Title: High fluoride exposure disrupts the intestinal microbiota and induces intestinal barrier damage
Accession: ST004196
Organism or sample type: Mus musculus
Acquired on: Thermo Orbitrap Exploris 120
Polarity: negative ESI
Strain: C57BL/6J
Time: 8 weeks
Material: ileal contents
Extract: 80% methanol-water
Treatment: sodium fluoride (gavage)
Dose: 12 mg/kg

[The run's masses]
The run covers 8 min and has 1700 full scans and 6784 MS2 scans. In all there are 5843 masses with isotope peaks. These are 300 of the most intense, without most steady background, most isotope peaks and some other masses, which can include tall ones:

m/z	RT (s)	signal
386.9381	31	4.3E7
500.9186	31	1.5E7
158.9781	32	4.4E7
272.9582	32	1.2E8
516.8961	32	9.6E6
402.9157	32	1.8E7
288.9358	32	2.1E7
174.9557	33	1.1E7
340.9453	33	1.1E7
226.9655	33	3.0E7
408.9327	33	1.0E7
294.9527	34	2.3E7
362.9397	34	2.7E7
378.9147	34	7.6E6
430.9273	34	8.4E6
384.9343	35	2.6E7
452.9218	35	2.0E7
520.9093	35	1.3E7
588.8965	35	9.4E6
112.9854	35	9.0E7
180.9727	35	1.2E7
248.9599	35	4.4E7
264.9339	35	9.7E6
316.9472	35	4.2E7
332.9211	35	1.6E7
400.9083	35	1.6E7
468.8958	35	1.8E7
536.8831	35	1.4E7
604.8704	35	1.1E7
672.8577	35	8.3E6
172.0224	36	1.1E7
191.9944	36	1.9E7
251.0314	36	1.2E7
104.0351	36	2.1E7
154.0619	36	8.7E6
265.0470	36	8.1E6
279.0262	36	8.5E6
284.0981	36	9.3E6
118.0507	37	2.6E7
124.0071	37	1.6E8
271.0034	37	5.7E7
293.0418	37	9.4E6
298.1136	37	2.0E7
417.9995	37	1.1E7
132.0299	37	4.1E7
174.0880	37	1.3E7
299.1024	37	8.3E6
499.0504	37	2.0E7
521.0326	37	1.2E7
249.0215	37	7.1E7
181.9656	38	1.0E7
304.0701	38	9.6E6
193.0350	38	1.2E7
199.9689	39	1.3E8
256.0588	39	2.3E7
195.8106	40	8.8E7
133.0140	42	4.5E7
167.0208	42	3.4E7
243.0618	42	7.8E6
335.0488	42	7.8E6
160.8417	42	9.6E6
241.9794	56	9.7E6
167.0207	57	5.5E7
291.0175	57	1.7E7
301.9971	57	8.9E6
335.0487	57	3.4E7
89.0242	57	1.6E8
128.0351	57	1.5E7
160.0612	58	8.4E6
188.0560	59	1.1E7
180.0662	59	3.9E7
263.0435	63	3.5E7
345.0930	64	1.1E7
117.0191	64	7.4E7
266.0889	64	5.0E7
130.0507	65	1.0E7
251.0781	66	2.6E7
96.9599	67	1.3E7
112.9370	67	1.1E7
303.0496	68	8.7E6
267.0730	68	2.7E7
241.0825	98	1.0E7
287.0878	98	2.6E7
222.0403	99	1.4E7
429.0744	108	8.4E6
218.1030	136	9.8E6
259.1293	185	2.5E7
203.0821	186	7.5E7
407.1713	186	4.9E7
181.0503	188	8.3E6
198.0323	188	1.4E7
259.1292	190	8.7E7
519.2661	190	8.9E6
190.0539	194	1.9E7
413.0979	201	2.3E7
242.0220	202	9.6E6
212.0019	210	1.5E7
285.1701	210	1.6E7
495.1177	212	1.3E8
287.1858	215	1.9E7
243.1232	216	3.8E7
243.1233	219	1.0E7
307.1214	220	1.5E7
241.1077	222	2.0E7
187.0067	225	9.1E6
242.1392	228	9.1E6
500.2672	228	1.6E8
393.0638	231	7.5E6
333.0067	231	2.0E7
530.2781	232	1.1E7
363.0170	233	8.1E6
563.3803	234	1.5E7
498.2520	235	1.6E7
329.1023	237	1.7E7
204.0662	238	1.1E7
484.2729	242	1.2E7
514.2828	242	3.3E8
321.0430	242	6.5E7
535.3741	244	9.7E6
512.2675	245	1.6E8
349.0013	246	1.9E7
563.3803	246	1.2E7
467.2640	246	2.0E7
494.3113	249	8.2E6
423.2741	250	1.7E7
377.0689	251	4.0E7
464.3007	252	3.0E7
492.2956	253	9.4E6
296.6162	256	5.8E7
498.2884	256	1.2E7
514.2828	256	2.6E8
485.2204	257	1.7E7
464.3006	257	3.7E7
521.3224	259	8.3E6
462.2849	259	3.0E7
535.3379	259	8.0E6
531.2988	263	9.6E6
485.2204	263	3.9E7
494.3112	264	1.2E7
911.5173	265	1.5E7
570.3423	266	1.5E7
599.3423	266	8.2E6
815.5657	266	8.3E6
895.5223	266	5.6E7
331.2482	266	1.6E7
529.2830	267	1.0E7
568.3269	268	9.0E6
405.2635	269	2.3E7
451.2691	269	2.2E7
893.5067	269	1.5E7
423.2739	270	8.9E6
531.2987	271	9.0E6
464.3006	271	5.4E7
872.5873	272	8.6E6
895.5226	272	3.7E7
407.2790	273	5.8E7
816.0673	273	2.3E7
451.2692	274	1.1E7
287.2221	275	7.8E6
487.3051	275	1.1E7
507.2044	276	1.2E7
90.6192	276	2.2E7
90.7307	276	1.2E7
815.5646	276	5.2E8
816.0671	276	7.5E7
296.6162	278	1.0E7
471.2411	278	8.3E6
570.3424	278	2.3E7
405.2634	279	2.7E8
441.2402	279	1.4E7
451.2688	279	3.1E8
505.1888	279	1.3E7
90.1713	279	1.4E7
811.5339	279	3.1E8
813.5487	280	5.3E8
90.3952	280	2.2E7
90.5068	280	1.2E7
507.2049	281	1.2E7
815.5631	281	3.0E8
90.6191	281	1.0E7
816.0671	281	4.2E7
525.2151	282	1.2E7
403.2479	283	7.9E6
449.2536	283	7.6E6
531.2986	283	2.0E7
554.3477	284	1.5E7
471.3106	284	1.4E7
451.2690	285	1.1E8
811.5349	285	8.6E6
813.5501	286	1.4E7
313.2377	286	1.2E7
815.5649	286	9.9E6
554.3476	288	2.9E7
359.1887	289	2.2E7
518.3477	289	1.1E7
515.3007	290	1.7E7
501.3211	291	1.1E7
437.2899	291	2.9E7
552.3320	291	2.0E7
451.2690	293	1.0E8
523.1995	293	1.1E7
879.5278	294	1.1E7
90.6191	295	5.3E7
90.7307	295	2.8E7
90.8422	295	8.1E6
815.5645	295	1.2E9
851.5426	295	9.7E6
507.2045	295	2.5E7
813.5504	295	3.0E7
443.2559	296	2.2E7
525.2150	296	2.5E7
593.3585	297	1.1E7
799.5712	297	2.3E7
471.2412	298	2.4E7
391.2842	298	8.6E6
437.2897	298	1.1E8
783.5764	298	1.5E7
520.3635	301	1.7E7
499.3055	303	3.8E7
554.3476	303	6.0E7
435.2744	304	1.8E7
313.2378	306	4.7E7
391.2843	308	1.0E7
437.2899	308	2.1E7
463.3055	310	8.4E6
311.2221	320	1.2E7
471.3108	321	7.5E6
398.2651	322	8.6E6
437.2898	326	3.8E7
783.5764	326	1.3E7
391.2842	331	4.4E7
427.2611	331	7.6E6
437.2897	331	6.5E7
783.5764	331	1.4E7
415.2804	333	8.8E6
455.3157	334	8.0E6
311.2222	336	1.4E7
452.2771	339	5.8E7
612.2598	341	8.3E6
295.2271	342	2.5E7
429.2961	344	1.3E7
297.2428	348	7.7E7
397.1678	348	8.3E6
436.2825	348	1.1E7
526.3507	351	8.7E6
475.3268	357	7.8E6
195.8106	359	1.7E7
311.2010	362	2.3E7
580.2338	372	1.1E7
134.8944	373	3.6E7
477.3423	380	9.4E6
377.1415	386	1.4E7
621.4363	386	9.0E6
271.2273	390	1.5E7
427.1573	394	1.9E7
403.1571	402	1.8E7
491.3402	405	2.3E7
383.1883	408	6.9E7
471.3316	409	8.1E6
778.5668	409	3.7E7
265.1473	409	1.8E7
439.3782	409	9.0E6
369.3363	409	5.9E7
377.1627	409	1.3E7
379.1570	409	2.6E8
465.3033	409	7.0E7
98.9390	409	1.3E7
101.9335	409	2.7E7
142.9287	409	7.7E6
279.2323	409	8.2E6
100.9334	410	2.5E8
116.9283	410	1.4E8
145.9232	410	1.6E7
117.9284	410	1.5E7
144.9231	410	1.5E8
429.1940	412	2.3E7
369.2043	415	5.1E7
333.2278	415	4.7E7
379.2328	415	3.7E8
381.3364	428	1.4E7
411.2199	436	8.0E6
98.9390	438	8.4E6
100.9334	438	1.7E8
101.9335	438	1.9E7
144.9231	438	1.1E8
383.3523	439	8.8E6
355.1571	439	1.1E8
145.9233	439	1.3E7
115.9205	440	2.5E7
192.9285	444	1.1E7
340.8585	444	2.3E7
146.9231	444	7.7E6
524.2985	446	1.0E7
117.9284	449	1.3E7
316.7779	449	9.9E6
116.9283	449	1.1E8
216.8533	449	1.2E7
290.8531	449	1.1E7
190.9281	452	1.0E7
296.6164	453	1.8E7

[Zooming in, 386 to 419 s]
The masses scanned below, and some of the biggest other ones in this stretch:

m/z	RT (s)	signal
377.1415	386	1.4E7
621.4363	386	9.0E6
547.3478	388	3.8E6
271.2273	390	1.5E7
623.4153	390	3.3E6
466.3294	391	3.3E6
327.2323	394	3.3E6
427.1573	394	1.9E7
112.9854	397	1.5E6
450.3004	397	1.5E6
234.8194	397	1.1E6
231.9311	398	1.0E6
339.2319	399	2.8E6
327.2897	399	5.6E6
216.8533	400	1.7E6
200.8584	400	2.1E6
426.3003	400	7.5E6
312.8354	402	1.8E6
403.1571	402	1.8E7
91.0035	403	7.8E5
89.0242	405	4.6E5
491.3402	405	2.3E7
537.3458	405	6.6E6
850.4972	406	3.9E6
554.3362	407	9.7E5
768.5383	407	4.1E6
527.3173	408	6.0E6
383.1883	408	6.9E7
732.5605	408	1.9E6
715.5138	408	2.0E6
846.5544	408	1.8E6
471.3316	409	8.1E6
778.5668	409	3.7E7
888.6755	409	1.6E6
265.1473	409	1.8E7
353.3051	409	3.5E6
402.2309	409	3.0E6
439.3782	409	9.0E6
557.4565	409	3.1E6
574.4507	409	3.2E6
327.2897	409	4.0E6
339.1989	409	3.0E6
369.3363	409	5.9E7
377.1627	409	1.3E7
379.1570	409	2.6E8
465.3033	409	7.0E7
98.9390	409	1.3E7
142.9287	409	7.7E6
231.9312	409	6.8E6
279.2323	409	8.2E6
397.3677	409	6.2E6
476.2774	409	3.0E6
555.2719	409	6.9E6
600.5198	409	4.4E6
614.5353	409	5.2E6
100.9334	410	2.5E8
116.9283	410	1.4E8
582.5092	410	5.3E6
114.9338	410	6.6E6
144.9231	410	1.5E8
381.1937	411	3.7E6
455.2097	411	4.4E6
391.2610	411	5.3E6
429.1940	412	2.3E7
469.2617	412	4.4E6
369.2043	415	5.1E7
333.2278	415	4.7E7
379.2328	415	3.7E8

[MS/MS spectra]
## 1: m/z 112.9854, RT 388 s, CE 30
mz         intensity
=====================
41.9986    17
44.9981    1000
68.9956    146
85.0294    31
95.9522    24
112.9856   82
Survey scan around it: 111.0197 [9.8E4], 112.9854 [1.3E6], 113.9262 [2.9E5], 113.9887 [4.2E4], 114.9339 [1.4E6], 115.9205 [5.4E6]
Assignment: Ion formula C2H2NaO4-; adduct and structure open. This ion alone may not settle the call. Confidence 0.92.
Assigned peaks: 44.9981: CHO2- loss of CHNaO2 | 68.9956: CH2NaO2- loss of CO2 | 112.9856: precursor

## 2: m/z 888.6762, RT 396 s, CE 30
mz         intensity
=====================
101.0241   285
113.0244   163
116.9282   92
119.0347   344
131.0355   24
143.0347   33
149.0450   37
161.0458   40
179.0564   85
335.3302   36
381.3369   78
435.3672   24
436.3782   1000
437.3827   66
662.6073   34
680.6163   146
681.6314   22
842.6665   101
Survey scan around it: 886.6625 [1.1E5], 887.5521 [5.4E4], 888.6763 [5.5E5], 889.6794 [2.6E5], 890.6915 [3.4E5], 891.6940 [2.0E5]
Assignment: Ion formula C49H94NO12-; adduct and structure open. Confidence 0.99.
Assigned peaks: 101.0241: C4H5O3- | 113.0244: C5H5O3- | 119.0347: C4H7O4- | 161.0458: C6H9O5- | 179.0564: C6H11O6- | 381.3369: C24H45O3- | 436.3782: C27H50NO3-

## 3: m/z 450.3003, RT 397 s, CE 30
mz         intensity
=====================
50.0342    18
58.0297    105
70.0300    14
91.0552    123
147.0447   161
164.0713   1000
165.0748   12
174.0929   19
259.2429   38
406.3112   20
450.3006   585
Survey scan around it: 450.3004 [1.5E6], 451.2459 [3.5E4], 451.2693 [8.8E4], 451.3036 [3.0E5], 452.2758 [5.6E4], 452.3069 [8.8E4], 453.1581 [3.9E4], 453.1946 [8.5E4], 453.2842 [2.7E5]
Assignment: Tentatively the lipid FA 20:4 amide of phenylalanine (C29H41NO3, [M-H]-). Confidence 0.61.
Assigned peaks: 58.0297: C2H4NO- | 91.0552: C7H7- | 147.0447: C9H7O2- | 164.0713: C9H10NO2- | 450.3006: precursor

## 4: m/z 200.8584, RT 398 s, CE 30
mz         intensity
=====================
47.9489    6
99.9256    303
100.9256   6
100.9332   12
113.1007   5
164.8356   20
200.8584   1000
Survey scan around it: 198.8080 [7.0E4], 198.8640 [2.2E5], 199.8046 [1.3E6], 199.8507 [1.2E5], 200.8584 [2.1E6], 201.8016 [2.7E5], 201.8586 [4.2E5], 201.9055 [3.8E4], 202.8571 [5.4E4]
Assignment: Likely inorganic or metal-containing ion. Confidence 0.80.

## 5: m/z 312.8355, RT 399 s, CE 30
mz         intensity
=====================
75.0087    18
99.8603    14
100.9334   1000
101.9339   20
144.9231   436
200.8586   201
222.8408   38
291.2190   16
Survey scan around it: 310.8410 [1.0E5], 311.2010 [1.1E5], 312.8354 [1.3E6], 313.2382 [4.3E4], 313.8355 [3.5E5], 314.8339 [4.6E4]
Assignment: Likely inorganic or metal-containing ion. Confidence 0.80.

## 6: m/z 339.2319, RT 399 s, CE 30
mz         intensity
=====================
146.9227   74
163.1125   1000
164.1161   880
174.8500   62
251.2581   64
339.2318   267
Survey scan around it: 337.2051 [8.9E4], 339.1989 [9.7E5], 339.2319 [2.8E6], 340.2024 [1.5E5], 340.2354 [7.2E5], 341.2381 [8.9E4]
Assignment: Ion C23H31O2-, likely [M-H]- of C23H32O2; structure open. Confidence 0.76.
Assigned peaks: 163.1125: C11H15O- loss of C12H16O | 339.2318: precursor
Ranked candidates for C23H32O2 [M-H]-: 2,2`-Methylenebis(6-tert-butyl-p-cresol), Cc1cc(Cc2cc(C)cc(C(C)(C)C)c2O)c(O)c(C(C)(C)C)c1: 0.41 | other: 0.59

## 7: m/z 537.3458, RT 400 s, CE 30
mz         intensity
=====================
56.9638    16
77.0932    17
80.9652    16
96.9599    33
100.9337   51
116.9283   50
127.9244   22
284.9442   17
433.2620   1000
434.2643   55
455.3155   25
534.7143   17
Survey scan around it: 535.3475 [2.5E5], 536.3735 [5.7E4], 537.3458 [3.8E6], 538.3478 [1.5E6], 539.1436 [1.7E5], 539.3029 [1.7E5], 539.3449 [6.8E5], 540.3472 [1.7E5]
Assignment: Ranked ion formulas (unconfirmed): C27H53O8S- 0.17. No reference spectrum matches.

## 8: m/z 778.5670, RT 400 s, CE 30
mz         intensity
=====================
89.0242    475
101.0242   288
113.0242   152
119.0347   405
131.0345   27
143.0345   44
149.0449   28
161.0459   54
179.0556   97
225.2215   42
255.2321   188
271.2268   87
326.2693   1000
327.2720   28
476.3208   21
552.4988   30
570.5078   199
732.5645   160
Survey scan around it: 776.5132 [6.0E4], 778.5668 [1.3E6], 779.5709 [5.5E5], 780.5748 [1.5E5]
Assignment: Ion formula C41H80NO12-; adduct and structure open. Confidence 0.98.
Assigned peaks: 89.0242: C3H5O3- | 101.0242: C4H5O3- | 113.0242: C5H5O3- | 119.0347: C4H7O4- | 143.0345: C6H7O4- | 161.0459: C6H9O5- | 179.0556: C6H11O6- | 225.2215: C15H29O- | 255.2321: C16H31O2- | 271.2268: C16H31O3- | 326.2693: C19H36NO3- | 570.5078: C34H68NO5-

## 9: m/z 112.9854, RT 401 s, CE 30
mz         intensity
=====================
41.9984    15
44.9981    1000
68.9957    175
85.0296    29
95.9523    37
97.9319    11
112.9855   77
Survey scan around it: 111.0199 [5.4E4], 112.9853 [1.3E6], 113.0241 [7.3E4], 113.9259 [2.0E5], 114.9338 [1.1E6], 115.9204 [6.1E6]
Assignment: Ion formula C2H2NaO4-; adduct and structure open. This ion alone may not settle the call. Confidence 0.93.
Assigned peaks: 44.9981: CHO2- loss of CHNaO2 | 68.9957: CH2NaO2- loss of CO2 | 112.9855: precursor

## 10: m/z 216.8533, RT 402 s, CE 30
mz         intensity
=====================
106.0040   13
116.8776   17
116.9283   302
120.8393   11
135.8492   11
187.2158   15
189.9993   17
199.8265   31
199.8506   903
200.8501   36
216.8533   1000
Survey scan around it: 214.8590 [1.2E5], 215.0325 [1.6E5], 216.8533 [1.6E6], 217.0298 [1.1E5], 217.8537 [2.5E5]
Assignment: Likely inorganic or metal-containing ion. Confidence 0.80.

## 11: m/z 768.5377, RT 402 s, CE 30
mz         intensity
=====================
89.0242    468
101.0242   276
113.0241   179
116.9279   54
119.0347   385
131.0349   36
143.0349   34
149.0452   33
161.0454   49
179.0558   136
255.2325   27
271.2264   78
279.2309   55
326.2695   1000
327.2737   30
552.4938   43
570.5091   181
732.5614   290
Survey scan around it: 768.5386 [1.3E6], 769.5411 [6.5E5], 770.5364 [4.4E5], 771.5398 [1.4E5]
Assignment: Appears at about the same time as scan 8, and the two masses fit one molecule, C40H79NO10, as [M+HCOO]- there and [M+Cl]- here. The ion is then C40H79ClNO10-.
Assigned peaks: 89.0242: C3H5O3- | 101.0242: C4H5O3- | 113.0241: C5H5O3- | 119.0347: C4H7O4- | 161.0454: C6H9O5- | 179.0558: C6H11O6- | 271.2264: C16H31O3- | 326.2695: C19H36NO3- | 570.5091: C34H68NO5- loss of C6H11ClO5 | 732.5614: C40H78NO10- loss of HCl

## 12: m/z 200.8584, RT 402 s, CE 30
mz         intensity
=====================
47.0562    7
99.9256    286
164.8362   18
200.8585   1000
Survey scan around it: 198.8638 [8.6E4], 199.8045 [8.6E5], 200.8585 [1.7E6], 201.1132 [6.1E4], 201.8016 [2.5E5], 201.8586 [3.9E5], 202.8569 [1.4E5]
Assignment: Likely inorganic or metal-containing ion. A better scan would help confirm this. Confidence 0.68.

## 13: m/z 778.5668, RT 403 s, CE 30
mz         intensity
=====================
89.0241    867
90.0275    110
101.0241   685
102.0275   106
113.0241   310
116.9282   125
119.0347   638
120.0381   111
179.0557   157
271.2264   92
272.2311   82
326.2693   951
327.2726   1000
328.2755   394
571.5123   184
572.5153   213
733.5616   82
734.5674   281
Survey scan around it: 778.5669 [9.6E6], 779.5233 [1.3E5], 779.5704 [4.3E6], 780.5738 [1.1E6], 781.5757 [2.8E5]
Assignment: Appears at about the same time as scan 11, and together they fit one molecule, C40H79NO10, as [M+Cl]- there and [M+HCOO]- here. The ion is then C41H80NO12-.
Assigned peaks: 89.0241: C3H5O3- | 101.0241: C4H5O3- | 113.0241: C5H5O3- | 119.0347: C4H7O4- | 179.0557: C6H11O6- | 271.2264: C16H31O3- | 326.2693: C19H36NO3- | 572.5153: C38H68O3-•

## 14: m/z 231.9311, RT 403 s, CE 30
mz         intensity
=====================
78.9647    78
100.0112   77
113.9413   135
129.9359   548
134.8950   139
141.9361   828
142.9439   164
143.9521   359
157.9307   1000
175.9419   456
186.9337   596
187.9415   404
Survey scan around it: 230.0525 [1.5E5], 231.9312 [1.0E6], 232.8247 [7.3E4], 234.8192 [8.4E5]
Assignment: Likely inorganic or metal-containing ion. Confidence 0.80.

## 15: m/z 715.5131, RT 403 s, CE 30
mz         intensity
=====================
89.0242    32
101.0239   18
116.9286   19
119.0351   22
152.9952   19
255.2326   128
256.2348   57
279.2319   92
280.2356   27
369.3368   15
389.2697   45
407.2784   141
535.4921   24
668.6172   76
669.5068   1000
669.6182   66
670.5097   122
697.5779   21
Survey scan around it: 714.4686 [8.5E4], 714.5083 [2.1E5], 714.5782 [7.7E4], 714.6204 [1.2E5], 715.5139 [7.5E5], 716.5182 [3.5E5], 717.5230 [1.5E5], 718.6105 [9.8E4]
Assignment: Ion formula C43H71O8-; adduct and structure open. Confidence 0.96.
Assigned peaks: 255.2326: C16H31O2- | 279.2319: C18H31O2- | 389.2697: C24H37O4- | 407.2784: C24H39O5- | 669.5068: C42H69O6- loss of CH2O2

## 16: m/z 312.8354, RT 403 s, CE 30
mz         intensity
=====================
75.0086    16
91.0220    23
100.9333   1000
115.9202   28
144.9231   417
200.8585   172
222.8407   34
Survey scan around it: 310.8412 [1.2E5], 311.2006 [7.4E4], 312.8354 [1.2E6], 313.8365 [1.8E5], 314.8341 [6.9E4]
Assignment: Likely inorganic or metal-containing ion. Confidence 0.80.

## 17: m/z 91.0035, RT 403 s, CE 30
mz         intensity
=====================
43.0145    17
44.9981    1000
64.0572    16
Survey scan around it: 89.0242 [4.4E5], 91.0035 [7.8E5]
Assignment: Ion formula C2H3O4-; adduct and structure open. Confidence 0.95.
Assigned peaks: 44.9981: CHO2- loss of CH2O2

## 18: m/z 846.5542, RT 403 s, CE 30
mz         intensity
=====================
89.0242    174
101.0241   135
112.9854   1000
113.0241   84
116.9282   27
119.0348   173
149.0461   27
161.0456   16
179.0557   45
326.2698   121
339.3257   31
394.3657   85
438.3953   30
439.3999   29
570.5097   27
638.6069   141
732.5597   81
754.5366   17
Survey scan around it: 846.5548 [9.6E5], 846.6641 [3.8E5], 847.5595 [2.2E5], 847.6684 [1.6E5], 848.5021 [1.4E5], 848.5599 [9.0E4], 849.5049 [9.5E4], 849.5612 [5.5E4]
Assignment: Appears at about the same time as scan 11, and the two masses fit one molecule, C40H79NO10, as [M+Cl]- there and [M+CF3COO]- here. Without that clue: Best ion formula, uncertain: C42H81NNaO14-. This ion alone may not settle the call. Confidence 0.59.
Assigned peaks: 89.0242: C3H5O3- | 101.0241: C4H5O3- | 112.9854: C2H2NaO4- | 113.0241: C5H5O3- | 119.0348: C4H7O4- | 179.0557: C6H11O6- | 326.2698: C19H36NO3- | 394.3657: C23H49NNaO2-

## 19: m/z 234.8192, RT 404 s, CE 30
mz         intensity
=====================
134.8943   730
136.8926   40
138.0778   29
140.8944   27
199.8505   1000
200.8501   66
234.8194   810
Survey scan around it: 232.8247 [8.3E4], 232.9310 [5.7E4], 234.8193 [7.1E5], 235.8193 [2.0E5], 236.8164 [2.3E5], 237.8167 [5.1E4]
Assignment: Likely inorganic or metal-containing ion. Confidence 0.80.

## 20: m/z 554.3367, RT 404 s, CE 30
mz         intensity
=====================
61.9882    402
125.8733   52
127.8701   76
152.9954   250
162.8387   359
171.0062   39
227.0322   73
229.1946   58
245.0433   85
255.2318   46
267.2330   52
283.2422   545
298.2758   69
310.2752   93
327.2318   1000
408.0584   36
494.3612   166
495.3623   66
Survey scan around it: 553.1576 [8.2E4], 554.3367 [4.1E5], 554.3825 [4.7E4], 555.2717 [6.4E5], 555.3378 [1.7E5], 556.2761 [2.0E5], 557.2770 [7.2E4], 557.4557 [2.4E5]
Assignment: Ranked ion formulas (unconfirmed): C26H54NO7P2- 0.79. If C26H54NO7P2-: peaks explained: 310.2752 C19H36NO2-, 283.2422 C21H31-, 267.2330 C17H31O2-, 255.2318 C16H31O2-. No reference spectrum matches.

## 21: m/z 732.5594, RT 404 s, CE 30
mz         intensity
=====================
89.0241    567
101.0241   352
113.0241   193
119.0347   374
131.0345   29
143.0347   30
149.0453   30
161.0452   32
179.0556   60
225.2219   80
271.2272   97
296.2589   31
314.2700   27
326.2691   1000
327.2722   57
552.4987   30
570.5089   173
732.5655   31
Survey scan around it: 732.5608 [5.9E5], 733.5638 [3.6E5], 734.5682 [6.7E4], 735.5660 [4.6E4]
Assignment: Appears at about the same time as scan 11, and the two masses fit one molecule, C40H79NO10, as [M+Cl]- there and [M-H]- here. So this ion is probably C40H78NO10-.
Assigned peaks: 89.0241: C3H5O3- | 101.0241: C4H5O3- | 113.0241: C5H5O3- | 119.0347: C4H7O4- | 179.0556: C6H11O6- | 225.2219: C15H29O- | 271.2272: C16H31O3- | 326.2691: C19H36NO3- | 570.5089: C34H68NO5- loss of C6H10O5 | 732.5655: precursor

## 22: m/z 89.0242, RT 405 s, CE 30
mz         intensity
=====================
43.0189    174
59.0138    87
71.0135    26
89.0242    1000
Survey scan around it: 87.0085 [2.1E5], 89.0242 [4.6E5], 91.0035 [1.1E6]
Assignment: Ion formula C3H5O3-; adduct and structure open. Possibly formed in the source. Confidence 1.00.
Assigned peaks: 43.0189: C2H3O- loss of CH2O2 | 59.0138: C2H3O2- loss of CH2O | 71.0135: C3H3O2- loss of H2O | 89.0242: precursor

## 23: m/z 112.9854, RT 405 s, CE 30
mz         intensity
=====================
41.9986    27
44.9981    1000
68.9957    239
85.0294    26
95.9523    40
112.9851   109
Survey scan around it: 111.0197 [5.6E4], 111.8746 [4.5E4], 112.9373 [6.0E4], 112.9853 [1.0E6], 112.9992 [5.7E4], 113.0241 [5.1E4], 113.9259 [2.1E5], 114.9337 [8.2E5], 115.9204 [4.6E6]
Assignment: Ion formula C2H2NaO4-; adduct and structure open. This ion alone may not settle the call. Confidence 0.93.
Assigned peaks: 44.9981: CHO2- loss of CHNaO2 | 68.9957: CH2NaO2- loss of CO2 | 112.9851: precursor

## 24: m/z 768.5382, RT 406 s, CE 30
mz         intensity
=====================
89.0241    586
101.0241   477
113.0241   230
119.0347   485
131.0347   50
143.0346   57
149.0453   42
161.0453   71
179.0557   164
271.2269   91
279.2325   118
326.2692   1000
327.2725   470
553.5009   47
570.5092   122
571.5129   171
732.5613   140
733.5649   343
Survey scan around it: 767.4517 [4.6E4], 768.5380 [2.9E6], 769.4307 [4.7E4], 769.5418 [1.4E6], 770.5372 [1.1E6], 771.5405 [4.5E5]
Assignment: Elutes with scan 8, and together they fit one molecule, C40H79NO10, as [M+HCOO]- there and [M+Cl]- here. So this ion is probably C40H79ClNO10-.
Assigned peaks: 89.0241: C3H5O3- | 101.0241: C4H5O3- | 113.0241: C5H5O3- | 119.0347: C4H7O4- | 131.0347: C5H7O4- | 143.0346: C6H7O4- | 149.0453: C5H9O5- | 161.0453: C6H9O5- | 179.0557: C6H11O6- | 271.2269: C16H31O3- | 279.2325: C18H31O2- | 326.2692: C19H36NO3- | 570.5092: C34H68NO5- loss of C6H11ClO5 | 732.5613: C40H78NO10- loss of HCl

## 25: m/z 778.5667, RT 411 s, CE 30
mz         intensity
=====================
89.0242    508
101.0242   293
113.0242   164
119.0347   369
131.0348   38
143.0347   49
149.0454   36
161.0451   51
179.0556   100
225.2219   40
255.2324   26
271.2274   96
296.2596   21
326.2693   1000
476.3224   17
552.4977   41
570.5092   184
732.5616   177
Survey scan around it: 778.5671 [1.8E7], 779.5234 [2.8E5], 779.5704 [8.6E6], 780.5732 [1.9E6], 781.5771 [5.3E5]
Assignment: Elutes with scan 11, and the two masses fit one molecule, C40H79NO10, as [M+Cl]- there and [M+HCOO]- here. That would make the ion C41H80NO12-.
Assigned peaks: 89.0242: C3H5O3- | 101.0242: C4H5O3- | 113.0242: C5H5O3- | 119.0347: C4H7O4- | 143.0347: C6H7O4- | 161.0451: C6H9O5- | 179.0556: C6H11O6- | 225.2219: C15H29O- | 271.2274: C16H31O3- | 326.2693: C19H36NO3- | 552.4977: C34H66NO4- | 570.5092: C34H68NO5- | 732.5616: C40H78NO10- loss of CH2O2

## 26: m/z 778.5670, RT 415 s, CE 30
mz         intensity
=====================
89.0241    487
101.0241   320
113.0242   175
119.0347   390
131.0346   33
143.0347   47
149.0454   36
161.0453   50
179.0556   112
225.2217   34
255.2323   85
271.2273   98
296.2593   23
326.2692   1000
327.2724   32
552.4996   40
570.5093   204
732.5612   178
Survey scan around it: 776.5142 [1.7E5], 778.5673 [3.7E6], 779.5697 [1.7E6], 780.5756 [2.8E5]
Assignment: This mass peaks at the same time as that of scan 11, and together they fit one molecule, C40H79NO10, as [M+Cl]- there and [M+HCOO]- here. So this ion is probably C41H80NO12-.
Assigned peaks: 89.0241: C3H5O3- | 101.0241: C4H5O3- | 113.0242: C5H5O3- | 119.0347: C4H7O4- | 143.0347: C6H7O4- | 161.0453: C6H9O5- | 179.0556: C6H11O6- | 255.2323: C16H31O2- | 271.2273: C16H31O3- | 326.2692: C19H36NO3- | 552.4996: C34H66NO4- | 570.5093: C34H68NO5- | 732.5612: C40H78NO10- loss of CH2O2

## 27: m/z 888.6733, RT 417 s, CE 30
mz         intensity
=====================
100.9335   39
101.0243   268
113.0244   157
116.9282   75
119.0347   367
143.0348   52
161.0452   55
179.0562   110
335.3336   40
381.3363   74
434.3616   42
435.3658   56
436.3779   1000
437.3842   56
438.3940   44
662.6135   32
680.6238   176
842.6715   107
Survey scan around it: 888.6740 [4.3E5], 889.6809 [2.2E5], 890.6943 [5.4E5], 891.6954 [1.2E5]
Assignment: Ion C49H94NO12-, likely [M+HCOO]- of C48H93NO10; structure open. Confidence 0.98.
Assigned peaks: 101.0243: C4H5O3- | 113.0244: C5H5O3- | 119.0347: C4H7O4- | 143.0348: C6H7O4- | 161.0452: C6H9O5- | 179.0562: C6H11O6- | 381.3363: C24H45O3- | 436.3779: C27H50NO3- | 438.3940: C27H52NO3- | 842.6715: C48H92NO10- loss of CH2O2

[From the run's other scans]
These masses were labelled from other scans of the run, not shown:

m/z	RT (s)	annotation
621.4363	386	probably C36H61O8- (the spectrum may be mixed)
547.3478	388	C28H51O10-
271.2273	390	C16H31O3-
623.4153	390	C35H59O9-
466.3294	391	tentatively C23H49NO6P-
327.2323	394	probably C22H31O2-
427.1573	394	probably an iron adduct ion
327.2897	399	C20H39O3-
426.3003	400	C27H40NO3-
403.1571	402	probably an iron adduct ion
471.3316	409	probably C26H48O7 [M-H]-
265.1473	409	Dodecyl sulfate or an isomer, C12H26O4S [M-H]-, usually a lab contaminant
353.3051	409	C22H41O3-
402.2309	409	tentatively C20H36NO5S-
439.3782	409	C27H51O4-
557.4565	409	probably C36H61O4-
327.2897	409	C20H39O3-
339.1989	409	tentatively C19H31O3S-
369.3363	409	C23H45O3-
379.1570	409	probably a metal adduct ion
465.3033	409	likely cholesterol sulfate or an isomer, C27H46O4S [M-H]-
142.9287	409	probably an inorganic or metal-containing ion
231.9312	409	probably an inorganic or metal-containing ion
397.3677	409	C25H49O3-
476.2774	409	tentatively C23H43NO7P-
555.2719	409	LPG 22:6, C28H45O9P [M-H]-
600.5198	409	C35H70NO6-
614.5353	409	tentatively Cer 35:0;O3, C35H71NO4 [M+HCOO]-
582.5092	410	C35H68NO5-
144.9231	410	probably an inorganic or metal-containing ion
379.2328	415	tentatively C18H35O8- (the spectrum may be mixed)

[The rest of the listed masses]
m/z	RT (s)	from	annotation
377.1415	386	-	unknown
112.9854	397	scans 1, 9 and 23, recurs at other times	probably C2H2NaO4- (perhaps background, or a peak's tail)
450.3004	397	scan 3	tentatively FA 20:4 amide of phenylalanine, C29H41NO3 [M-H]-
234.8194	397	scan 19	probably an inorganic or metal-containing ion
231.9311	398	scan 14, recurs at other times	probably an inorganic or metal-containing ion (perhaps background, or a peak's tail)
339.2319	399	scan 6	probably C23H32O2 [M-H]-
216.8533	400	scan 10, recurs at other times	probably an inorganic or metal-containing ion (perhaps background, or a peak's tail)
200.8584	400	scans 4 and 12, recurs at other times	probably an inorganic or metal-containing ion (perhaps background, or a peak's tail)
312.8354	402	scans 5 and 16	probably an inorganic or metal-containing ion
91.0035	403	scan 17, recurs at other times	C2H3O4- (perhaps background, or a peak's tail)
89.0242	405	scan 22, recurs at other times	C3H5O3- (perhaps background, or a peak's tail)
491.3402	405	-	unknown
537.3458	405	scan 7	unknown
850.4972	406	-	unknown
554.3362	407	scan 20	unknown
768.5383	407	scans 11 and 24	probably C40H79NO10 [M+Cl]-
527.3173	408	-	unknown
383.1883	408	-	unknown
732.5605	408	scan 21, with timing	probably [M-H]- of the molecule that gives 768.5383 (C40H79NO10)
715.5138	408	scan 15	C43H71O8-
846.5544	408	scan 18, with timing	tentatively C42H81NNaO14-, though it may just be [M+CF3COO]- of the molecule that gives 768.5383 (C40H79NO10)
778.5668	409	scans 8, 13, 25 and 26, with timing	probably [M+HCOO]- of the molecule that gives 768.5383 (C40H79NO10)
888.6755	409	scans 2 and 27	probably C48H93NO10 [M+HCOO]-
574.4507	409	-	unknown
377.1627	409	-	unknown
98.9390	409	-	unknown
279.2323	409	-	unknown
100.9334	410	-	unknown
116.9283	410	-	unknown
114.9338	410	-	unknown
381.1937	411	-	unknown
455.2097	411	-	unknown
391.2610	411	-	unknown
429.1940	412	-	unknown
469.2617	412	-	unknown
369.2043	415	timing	probably [M+Cl]- of the molecule that gives 379.2328 (tentatively C17H34O6)
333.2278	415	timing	probably [M-H]- of the molecule that gives 379.2328 (tentatively C17H34O6)

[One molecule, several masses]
- At 407 s, 3 masses probably come from one molecule, C40H79NO10: 768.5383 [M+Cl]-, 732.5605 [M-H]- and 778.5668 [M+HCOO]-.
- At 415 s, 3 masses probably come from one molecule, C17H34O6: 379.2328 [M+HCOO]-, 333.2278 [M-H]- and 369.2043 [M+Cl]-.